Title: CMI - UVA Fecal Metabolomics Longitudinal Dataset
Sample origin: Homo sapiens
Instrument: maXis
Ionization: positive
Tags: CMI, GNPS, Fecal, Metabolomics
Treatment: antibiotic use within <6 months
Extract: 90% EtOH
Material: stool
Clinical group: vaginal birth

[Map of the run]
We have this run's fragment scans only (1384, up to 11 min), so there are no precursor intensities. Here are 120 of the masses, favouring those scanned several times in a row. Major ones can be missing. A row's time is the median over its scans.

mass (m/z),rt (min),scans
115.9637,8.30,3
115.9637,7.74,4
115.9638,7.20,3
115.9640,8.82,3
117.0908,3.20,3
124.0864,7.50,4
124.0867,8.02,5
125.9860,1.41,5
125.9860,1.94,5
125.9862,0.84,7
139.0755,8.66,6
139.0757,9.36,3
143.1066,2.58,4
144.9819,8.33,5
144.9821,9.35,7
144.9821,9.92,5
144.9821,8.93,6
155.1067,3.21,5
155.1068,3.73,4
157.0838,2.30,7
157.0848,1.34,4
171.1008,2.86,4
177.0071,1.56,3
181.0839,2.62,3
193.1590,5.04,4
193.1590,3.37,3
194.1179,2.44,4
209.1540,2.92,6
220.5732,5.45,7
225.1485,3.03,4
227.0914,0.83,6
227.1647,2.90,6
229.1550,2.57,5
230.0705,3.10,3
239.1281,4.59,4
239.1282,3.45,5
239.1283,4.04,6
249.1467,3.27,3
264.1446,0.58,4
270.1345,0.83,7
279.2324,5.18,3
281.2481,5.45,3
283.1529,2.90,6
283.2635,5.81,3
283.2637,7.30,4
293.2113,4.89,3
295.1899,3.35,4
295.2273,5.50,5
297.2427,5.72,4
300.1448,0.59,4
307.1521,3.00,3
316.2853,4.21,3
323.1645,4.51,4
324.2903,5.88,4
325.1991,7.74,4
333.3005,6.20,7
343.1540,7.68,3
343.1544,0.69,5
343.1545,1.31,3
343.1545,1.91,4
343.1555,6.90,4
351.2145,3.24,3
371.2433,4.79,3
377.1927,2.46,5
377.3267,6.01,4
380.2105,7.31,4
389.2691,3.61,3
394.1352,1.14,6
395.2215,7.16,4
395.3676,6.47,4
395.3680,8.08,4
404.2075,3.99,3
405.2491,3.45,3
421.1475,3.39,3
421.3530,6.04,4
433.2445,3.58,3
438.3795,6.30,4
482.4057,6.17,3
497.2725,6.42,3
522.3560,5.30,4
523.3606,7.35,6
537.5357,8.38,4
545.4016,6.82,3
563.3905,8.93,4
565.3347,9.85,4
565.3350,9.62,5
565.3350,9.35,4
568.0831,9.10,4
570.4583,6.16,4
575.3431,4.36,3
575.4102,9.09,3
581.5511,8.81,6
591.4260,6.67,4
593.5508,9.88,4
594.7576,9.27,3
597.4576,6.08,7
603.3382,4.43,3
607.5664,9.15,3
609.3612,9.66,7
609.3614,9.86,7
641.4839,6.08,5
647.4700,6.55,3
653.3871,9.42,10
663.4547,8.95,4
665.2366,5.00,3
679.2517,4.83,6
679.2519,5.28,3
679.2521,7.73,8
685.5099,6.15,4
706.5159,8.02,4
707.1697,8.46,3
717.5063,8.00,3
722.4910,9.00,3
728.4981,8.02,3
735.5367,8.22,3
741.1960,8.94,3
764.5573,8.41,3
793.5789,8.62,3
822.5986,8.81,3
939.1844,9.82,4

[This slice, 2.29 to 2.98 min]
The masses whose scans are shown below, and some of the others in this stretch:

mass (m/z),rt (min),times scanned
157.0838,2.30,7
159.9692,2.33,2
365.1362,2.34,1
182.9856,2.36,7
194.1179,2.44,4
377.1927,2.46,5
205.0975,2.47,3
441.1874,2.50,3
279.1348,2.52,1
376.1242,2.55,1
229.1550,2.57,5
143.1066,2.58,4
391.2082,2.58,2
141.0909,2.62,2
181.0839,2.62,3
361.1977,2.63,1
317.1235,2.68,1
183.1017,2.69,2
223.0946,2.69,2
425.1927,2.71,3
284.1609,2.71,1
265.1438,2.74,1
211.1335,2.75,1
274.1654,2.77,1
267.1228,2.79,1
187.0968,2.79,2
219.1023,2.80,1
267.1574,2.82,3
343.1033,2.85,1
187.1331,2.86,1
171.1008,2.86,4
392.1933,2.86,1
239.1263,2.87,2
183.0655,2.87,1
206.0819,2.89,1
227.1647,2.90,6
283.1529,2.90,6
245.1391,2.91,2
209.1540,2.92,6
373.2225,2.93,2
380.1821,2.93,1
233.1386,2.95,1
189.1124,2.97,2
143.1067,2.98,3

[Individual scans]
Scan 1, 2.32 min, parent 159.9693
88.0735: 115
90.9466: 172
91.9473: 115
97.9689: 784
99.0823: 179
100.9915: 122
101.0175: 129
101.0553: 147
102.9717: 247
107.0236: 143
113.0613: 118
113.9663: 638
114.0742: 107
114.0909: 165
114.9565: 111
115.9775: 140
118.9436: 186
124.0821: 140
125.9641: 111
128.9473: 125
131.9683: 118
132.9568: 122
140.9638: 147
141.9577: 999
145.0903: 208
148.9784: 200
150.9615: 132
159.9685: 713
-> Ion formula probably C4H2NO4S+. This scan alone may not settle the call.

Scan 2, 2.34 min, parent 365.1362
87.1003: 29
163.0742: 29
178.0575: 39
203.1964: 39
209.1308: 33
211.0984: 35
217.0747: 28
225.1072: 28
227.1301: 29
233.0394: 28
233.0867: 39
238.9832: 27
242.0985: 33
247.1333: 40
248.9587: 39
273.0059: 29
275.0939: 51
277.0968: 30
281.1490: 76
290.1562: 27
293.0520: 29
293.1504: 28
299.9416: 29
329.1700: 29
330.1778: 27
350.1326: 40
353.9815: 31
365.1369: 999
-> Ion formula probably C20H22NaO5+. This scan alone may not settle the call.

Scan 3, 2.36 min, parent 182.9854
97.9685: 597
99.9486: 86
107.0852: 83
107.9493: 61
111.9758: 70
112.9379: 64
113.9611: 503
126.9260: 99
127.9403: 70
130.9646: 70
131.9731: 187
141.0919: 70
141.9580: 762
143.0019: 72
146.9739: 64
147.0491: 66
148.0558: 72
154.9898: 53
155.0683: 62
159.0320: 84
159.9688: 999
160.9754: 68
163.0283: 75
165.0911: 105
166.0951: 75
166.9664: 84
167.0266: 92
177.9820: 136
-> Reads as inorganic or metal-containing ion.

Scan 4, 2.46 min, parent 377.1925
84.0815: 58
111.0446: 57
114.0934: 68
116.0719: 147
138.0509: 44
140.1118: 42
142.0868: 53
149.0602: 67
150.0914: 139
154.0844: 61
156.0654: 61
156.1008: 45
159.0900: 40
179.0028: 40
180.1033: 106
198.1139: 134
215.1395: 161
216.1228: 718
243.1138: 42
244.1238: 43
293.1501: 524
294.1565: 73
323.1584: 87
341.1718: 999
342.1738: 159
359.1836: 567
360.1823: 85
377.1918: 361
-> Ion C16H29N2O8+, likely [M+H]+ of C16H28N2O8; structure open.
Peak formulas, by exact mass:
84.0815 C5H10N+
111.0446 C6H7O2+
142.0868 C7H12NO2+
149.0602 C9H9O2+
150.0914 C9H12NO+
156.0654 C7H10NO3+
156.1008 C8H14NO2+
198.1139 C13H14N2+•
215.1395 C10H19N2O3+
216.1228 C10H18NO4+
243.1138 C14H15N2O2+
293.1501 C15H21N2O4+
323.1584 C16H23N2O5+ (3 H2O lost)
341.1718 C16H25N2O6+ (2 H2O lost)
377.1918 C16H29N2O8+ precursor
Candidates for C16H28N2O8 [M+H]+, with the chance of each:
CC(C)C(NCC(=O)C(O)C(O)C(O)CO)C(=O)N1CCCC1C(=O)O (in silico) 0.14
none of these 0.86

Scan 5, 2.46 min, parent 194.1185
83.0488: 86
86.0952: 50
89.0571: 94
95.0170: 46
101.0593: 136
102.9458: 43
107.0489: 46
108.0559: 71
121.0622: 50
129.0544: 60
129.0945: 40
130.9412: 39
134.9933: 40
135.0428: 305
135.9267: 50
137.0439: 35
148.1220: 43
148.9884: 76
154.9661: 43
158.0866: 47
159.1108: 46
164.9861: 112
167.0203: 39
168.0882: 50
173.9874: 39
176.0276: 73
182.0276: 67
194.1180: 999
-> Ion formula probably C11H16NO2+.

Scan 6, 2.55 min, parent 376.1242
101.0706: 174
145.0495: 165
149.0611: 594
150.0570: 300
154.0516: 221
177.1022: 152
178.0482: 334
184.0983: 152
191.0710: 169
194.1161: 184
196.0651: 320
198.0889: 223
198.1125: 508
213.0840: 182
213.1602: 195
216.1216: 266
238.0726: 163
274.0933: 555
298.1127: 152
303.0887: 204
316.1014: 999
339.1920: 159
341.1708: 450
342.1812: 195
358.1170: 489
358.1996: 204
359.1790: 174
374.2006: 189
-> Ion formula probably C15H22NO10+.

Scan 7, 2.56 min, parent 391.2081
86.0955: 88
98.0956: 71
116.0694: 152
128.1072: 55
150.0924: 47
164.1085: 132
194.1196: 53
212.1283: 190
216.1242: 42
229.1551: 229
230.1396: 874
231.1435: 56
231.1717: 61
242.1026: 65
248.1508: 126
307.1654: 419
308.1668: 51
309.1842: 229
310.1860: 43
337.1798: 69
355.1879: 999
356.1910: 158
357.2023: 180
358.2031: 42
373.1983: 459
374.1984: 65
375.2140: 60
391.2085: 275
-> Ion C17H31N2O8+, likely [M+H]+ of C17H30N2O8; structure open. Likely class: Carboxylic acids and derivatives.
Peak formulas, by exact mass:
86.0955 C5H12N+
98.0956 C6H12N+
116.0694 C5H10NO2+
128.1072 C7H14NO+
212.1283 C11H18NO3+
229.1551 C11H21N2O3+
230.1396 C11H20NO4+
242.1026 C11H16NO5+
248.1508 C14H20N2O2+•
307.1654 C16H23N2O4+
355.1879 C17H27N2O6+ (2 H2O lost)
373.1983 C17H29N2O7+ (H2O lost)
391.2085 C17H31N2O8+ precursor
Candidates for C17H30N2O8 [M+H]+, with the chance of each:
CC(C)CC(NCC(=O)C(O)C(O)C(O)CO)C(=O)N1CCCC1C(=O)O (in silico) 0.17
CCC(C)C(NCC(=O)C(O)C(O)C(O)CO)C(=O)N1CCCC1C(=O)O (in silico) 0.03
none of these 0.80

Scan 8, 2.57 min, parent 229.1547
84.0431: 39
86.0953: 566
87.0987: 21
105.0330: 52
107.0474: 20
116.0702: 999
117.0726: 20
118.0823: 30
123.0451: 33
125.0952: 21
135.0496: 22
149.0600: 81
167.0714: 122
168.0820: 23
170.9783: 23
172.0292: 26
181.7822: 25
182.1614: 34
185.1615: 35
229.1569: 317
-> Ion C11H21N2O3+, likely [M+H]+ of C11H20N2O3; structure open. Likely class: Carboxylic acids and derivatives.
Peak formulas, by exact mass:
86.0953 C5H12N+
105.0330 C7H5O+
116.0702 C5H10NO2+
229.1569 C11H21N2O3+ precursor
Candidates for C11H20N2O3 [M+H]+, with the chance of each:
H-Ile-Pro-OH, CCC(C)C(N)C(=O)N1CCCC1C(=O)O 0.19
Leucylproline, CC(C)CC(N)C(=O)N1CCCC1C(=O)O 0.08
none of these 0.73

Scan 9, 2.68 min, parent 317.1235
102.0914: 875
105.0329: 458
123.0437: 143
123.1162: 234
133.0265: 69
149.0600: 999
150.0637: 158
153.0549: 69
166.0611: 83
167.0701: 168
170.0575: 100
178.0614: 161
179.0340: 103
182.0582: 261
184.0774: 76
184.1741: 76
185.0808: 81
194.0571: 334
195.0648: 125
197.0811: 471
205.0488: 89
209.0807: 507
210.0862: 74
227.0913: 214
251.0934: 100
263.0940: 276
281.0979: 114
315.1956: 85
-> Ion C14H21O8+, likely [M+H]+ of C14H20O8; structure open.
Peak formulas, by exact mass:
105.0329 C7H5O+
123.0437 C7H7O2+
123.1162 C9H15+
149.0600 C9H9O2+
153.0549 C8H9O3+
167.0701 C9H11O3+
170.0575 C8H10O4+•
178.0614 C10H10O3+•
182.0582 C9H10O4+•
185.0808 C9H13O4+
194.0571 C10H10O4+•
195.0648 C10H11O4+
197.0811 C10H13O4+
205.0488 C11H9O4+
209.0807 C11H13O4+
227.0913 C11H15O5+ (C3H6O3 lost)

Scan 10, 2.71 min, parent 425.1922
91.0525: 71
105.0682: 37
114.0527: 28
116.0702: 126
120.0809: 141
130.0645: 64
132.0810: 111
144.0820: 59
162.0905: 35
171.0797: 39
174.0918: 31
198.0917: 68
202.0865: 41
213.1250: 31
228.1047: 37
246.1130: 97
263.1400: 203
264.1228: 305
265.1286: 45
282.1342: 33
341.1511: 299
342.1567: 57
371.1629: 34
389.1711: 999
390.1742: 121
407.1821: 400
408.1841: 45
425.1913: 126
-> Ion C20H29N2O8+, likely [M+H]+ of C20H28N2O8; structure open. Likely class: Carboxylic acids and derivatives.
Peak formulas, by exact mass:
116.0702 C5H10NO2+
120.0809 C8H10N+
130.0645 C9H8N+
132.0810 C9H10N+
198.0917 C13H12NO+
202.0865 C12H12NO2+
246.1130 C14H16NO3+
263.1400 C14H19N2O3+
264.1228 C14H18NO4+
341.1511 C19H21N2O4+
389.1711 C20H25N2O6+ (2 H2O lost)
407.1821 C20H27N2O7+ (H2O lost)
425.1913 C20H29N2O8+ precursor
Candidates for C20H28N2O8 [M+H]+, with the chance of each:
O=C(CNC(Cc1ccccc1)C(=O)N1CCCC1C(=O)O)C(O)C(O)C(O)CO (in silico) 0.19
O=C(O)C1CCCN1C(=O)C(Cc1ccccc1)NCC1(O)OC(CO)C(O)C1O (in silico) 0.04
none of these 0.77

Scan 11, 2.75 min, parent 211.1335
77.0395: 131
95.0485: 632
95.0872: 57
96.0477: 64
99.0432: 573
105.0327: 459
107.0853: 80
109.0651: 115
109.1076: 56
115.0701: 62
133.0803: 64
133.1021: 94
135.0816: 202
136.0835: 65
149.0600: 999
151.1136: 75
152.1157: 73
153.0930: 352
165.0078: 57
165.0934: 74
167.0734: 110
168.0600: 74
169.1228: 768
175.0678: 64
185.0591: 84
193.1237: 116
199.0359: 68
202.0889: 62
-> Ion C12H19O3+, likely [M+H]+ of C12H18O3; structure open.
Peak formulas, by exact mass:
77.0395 C6H5+
95.0485 C6H7O+
99.0432 C5H7O2+
105.0327 C7H5O+
107.0853 C8H11+
109.0651 C7H9O+
149.0600 C9H9O2+
169.1228 C10H17O2+ (C2H2O lost)

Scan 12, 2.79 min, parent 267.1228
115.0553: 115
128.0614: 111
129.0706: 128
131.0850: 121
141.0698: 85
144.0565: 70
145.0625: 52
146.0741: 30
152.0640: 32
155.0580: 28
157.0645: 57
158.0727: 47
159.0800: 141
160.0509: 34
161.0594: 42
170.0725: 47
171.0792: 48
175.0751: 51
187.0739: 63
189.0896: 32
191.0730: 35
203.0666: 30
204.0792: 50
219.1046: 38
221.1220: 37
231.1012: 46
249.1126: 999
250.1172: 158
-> Ion C14H19O5+, likely [M+H]+ of C14H18O5; structure open.
Peak formulas, by exact mass:
128.0614 C10H8+•
129.0706 C10H9+
131.0850 C10H11+
141.0698 C11H9+
157.0645 C11H9O+
159.0800 C11H11O+
161.0594 C10H9O2+
171.0792 C12H11O+
175.0751 C11H11O2+ (C3H8O3 lost)
187.0739 C12H11O2+
231.1012 C14H15O3+ (2 H2O lost)
249.1126 C14H17O4+ (H2O lost)

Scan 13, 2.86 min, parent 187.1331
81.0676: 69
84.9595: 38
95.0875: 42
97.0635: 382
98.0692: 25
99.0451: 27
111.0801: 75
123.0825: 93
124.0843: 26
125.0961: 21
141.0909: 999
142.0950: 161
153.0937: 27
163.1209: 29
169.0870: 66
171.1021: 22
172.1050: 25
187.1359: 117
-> Ion C10H19O3+, likely [M+H]+ of C10H18O3; structure open.
Peak formulas, by exact mass:
111.0801 C7H11O+ (C3H8O2 lost)
141.0909 C8H13O2+ (C2H6O lost)

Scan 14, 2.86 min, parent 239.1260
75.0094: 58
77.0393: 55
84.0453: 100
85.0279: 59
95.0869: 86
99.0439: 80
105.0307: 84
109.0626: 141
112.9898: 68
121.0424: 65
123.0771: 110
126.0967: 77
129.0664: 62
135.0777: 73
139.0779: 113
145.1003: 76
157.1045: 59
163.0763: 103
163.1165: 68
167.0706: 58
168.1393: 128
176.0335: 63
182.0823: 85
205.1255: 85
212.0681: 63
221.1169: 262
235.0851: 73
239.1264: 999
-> Ion formula probably C11H20NaO4+. Another ion of the same compound would help confirm this.

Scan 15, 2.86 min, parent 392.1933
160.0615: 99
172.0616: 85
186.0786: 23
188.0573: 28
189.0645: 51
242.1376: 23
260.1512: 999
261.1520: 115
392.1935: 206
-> Ion C18H26N5O5+, likely [M+H]+ of C18H25N5O5; structure open. Likely class: Purine nucleosides.
Peak formulas, by exact mass:
160.0615 C7H6N5+
172.0616 C8H6N5+
392.1935 C18H26N5O5+ precursor
Candidates for C18H25N5O5 [M+H]+, with the chance of each:
CCCCCC(O)c1cnc2c3ncn(C4OC(CO)C(O)C4O)c3ncn12 (in silico) 0.19
CCCCCC(O)C#Cc1nc(N)c2ncn(C3OC(CO)C(O)C3O)c2n1 0.12
none of these 0.69

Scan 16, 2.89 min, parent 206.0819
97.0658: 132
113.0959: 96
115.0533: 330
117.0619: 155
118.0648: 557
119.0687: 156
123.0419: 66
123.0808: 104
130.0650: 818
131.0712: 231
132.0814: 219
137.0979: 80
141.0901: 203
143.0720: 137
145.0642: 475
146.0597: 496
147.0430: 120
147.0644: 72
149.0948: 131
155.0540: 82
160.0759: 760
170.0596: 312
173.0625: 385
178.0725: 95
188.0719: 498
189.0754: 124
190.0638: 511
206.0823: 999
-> Tentative: Indolelactic acid (C11H11NO3, [M+H]+), O=C(O)C(O)Cc1c[nH]c2ccccc12, or a close isomer.
Peak formulas, by exact mass:
115.0533 C9H7+ (C2H5NO3 lost)
118.0648 C8H8N+ (C3H4O3 lost)
130.0650 C9H8N+ (C2H4O3 lost)
132.0814 C9H10N+ (C2H2O3 lost)
143.0720 C10H9N+•
146.0597 C9H8NO+ (C2H4O2 lost)
160.0759 C10H10NO+ (CH2O2 lost)
170.0596 C11H8NO+ (2 H2O lost)
206.0823 C11H12NO3+ precursor

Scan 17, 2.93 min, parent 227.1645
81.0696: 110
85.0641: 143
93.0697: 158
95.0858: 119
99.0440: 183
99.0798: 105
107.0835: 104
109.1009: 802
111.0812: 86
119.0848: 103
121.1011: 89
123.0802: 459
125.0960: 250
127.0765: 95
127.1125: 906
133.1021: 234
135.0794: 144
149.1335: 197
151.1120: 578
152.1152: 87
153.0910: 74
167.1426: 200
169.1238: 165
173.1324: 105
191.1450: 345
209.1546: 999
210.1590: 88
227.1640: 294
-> Ion C13H23O3+, likely [M+H]+ of C13H22O3; structure open.
Peak formulas, by exact mass:
81.0696 C6H9+
85.0641 C5H9O+
93.0697 C7H9+
95.0858 C7H11+
99.0440 C5H7O2+
99.0798 C6H11O+
109.1009 C8H13+
111.0812 C7H11O+
119.0848 C9H11+
121.1011 C9H13+
123.0802 C8H11O+
125.0960 C8H13O+
127.1125 C8H15O+
151.1120 C10H15O+ (C3H8O2 lost)
153.0910 C9H13O2+ (C4H10O lost)
167.1426 C11H19O+ (C2H4O2 lost)
173.1324 C13H17+ (3 H2O lost)
209.1546 C13H21O2+ (H2O lost)
227.1640 C13H23O3+ precursor
Candidates for C13H22O3 [M+H]+, with the chance of each:
6,6-dimethyl-2,5,10-undecanetrione, CC(=O)CCCC(C)(C)C(=O)CCC(C)=O 0.19
none of these 0.81

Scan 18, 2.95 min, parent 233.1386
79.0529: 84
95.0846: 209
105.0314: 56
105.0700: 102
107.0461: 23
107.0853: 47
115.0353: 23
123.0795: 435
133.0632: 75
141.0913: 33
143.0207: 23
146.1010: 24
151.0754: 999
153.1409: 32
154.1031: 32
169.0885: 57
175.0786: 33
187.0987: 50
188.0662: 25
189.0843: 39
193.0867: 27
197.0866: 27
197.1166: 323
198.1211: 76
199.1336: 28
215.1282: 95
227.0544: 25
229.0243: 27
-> Ion C11H21O5+, likely [M+H]+ of C11H20O5; structure open.
Peak formulas, by exact mass:
95.0846 C7H11+
105.0700 C8H9+
107.0853 C8H11+
123.0795 C8H11O+
151.0754 C9H11O2+
197.1166 C11H17O3+ (2 H2O lost)
215.1282 C11H19O4+ (H2O lost)

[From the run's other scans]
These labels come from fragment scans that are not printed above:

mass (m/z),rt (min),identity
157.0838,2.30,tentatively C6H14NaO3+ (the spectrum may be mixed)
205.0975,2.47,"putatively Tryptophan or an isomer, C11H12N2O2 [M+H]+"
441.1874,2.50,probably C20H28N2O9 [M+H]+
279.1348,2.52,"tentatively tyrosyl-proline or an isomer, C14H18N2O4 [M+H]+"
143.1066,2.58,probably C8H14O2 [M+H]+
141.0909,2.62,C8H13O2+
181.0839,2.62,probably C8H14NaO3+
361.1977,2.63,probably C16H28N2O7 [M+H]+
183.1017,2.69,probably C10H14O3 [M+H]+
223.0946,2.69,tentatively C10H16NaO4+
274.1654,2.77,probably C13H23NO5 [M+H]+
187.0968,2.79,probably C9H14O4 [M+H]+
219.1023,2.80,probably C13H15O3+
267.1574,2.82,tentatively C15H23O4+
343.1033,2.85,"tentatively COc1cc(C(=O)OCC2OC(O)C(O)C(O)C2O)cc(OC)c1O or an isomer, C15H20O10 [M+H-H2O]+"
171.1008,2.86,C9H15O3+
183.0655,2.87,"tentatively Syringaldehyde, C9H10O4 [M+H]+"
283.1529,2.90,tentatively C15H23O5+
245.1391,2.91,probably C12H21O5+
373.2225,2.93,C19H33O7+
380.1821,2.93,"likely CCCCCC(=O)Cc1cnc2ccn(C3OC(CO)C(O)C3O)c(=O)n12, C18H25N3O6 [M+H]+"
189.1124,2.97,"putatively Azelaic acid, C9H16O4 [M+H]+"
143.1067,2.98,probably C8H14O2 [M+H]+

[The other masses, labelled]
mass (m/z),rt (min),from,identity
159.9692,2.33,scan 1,tentatively C4H2NO4S+
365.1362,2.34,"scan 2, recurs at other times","tentatively C20H22NaO5+ (perhaps background, or a peak's tail)"
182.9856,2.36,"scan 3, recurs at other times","probably an inorganic or metal-containing ion (perhaps background, or a peak's tail)"
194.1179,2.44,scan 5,tentatively C11H16NO2+
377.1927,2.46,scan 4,probably C16H28N2O8 [M+H]+
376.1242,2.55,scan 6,tentatively C15H22NO10+
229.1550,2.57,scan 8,probably C11H20N2O3 [M+H]+
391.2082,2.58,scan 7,probably C17H30N2O8 [M+H]+
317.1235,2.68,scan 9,probably C14H20O8 [M+H]+
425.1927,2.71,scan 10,probably C20H28N2O8 [M+H]+
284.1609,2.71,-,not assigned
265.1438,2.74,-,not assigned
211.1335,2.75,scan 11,probably C12H18O3 [M+H]+
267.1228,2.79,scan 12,probably C14H18O5 [M+H]+
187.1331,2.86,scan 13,probably C10H18O3 [M+H]+
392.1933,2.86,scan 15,probably C18H25N5O5 [M+H]+
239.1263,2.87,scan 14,tentatively C11H20NaO4+
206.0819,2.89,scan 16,"tentatively Indolelactic acid or an isomer, C11H11NO3 [M+H]+"
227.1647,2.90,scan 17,probably C13H22O3 [M+H]+
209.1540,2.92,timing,probably [M+H-H2O]+ of the molecule that gives 227.1647 (C13H22O3)
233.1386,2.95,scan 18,probably C11H20O5 [M+H]+

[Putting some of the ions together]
- At 2.90 min, 2 masses probably come from one molecule, C13H22O3: 227.1647 [M+H]+ and 209.1540 [M+H-H2O]+.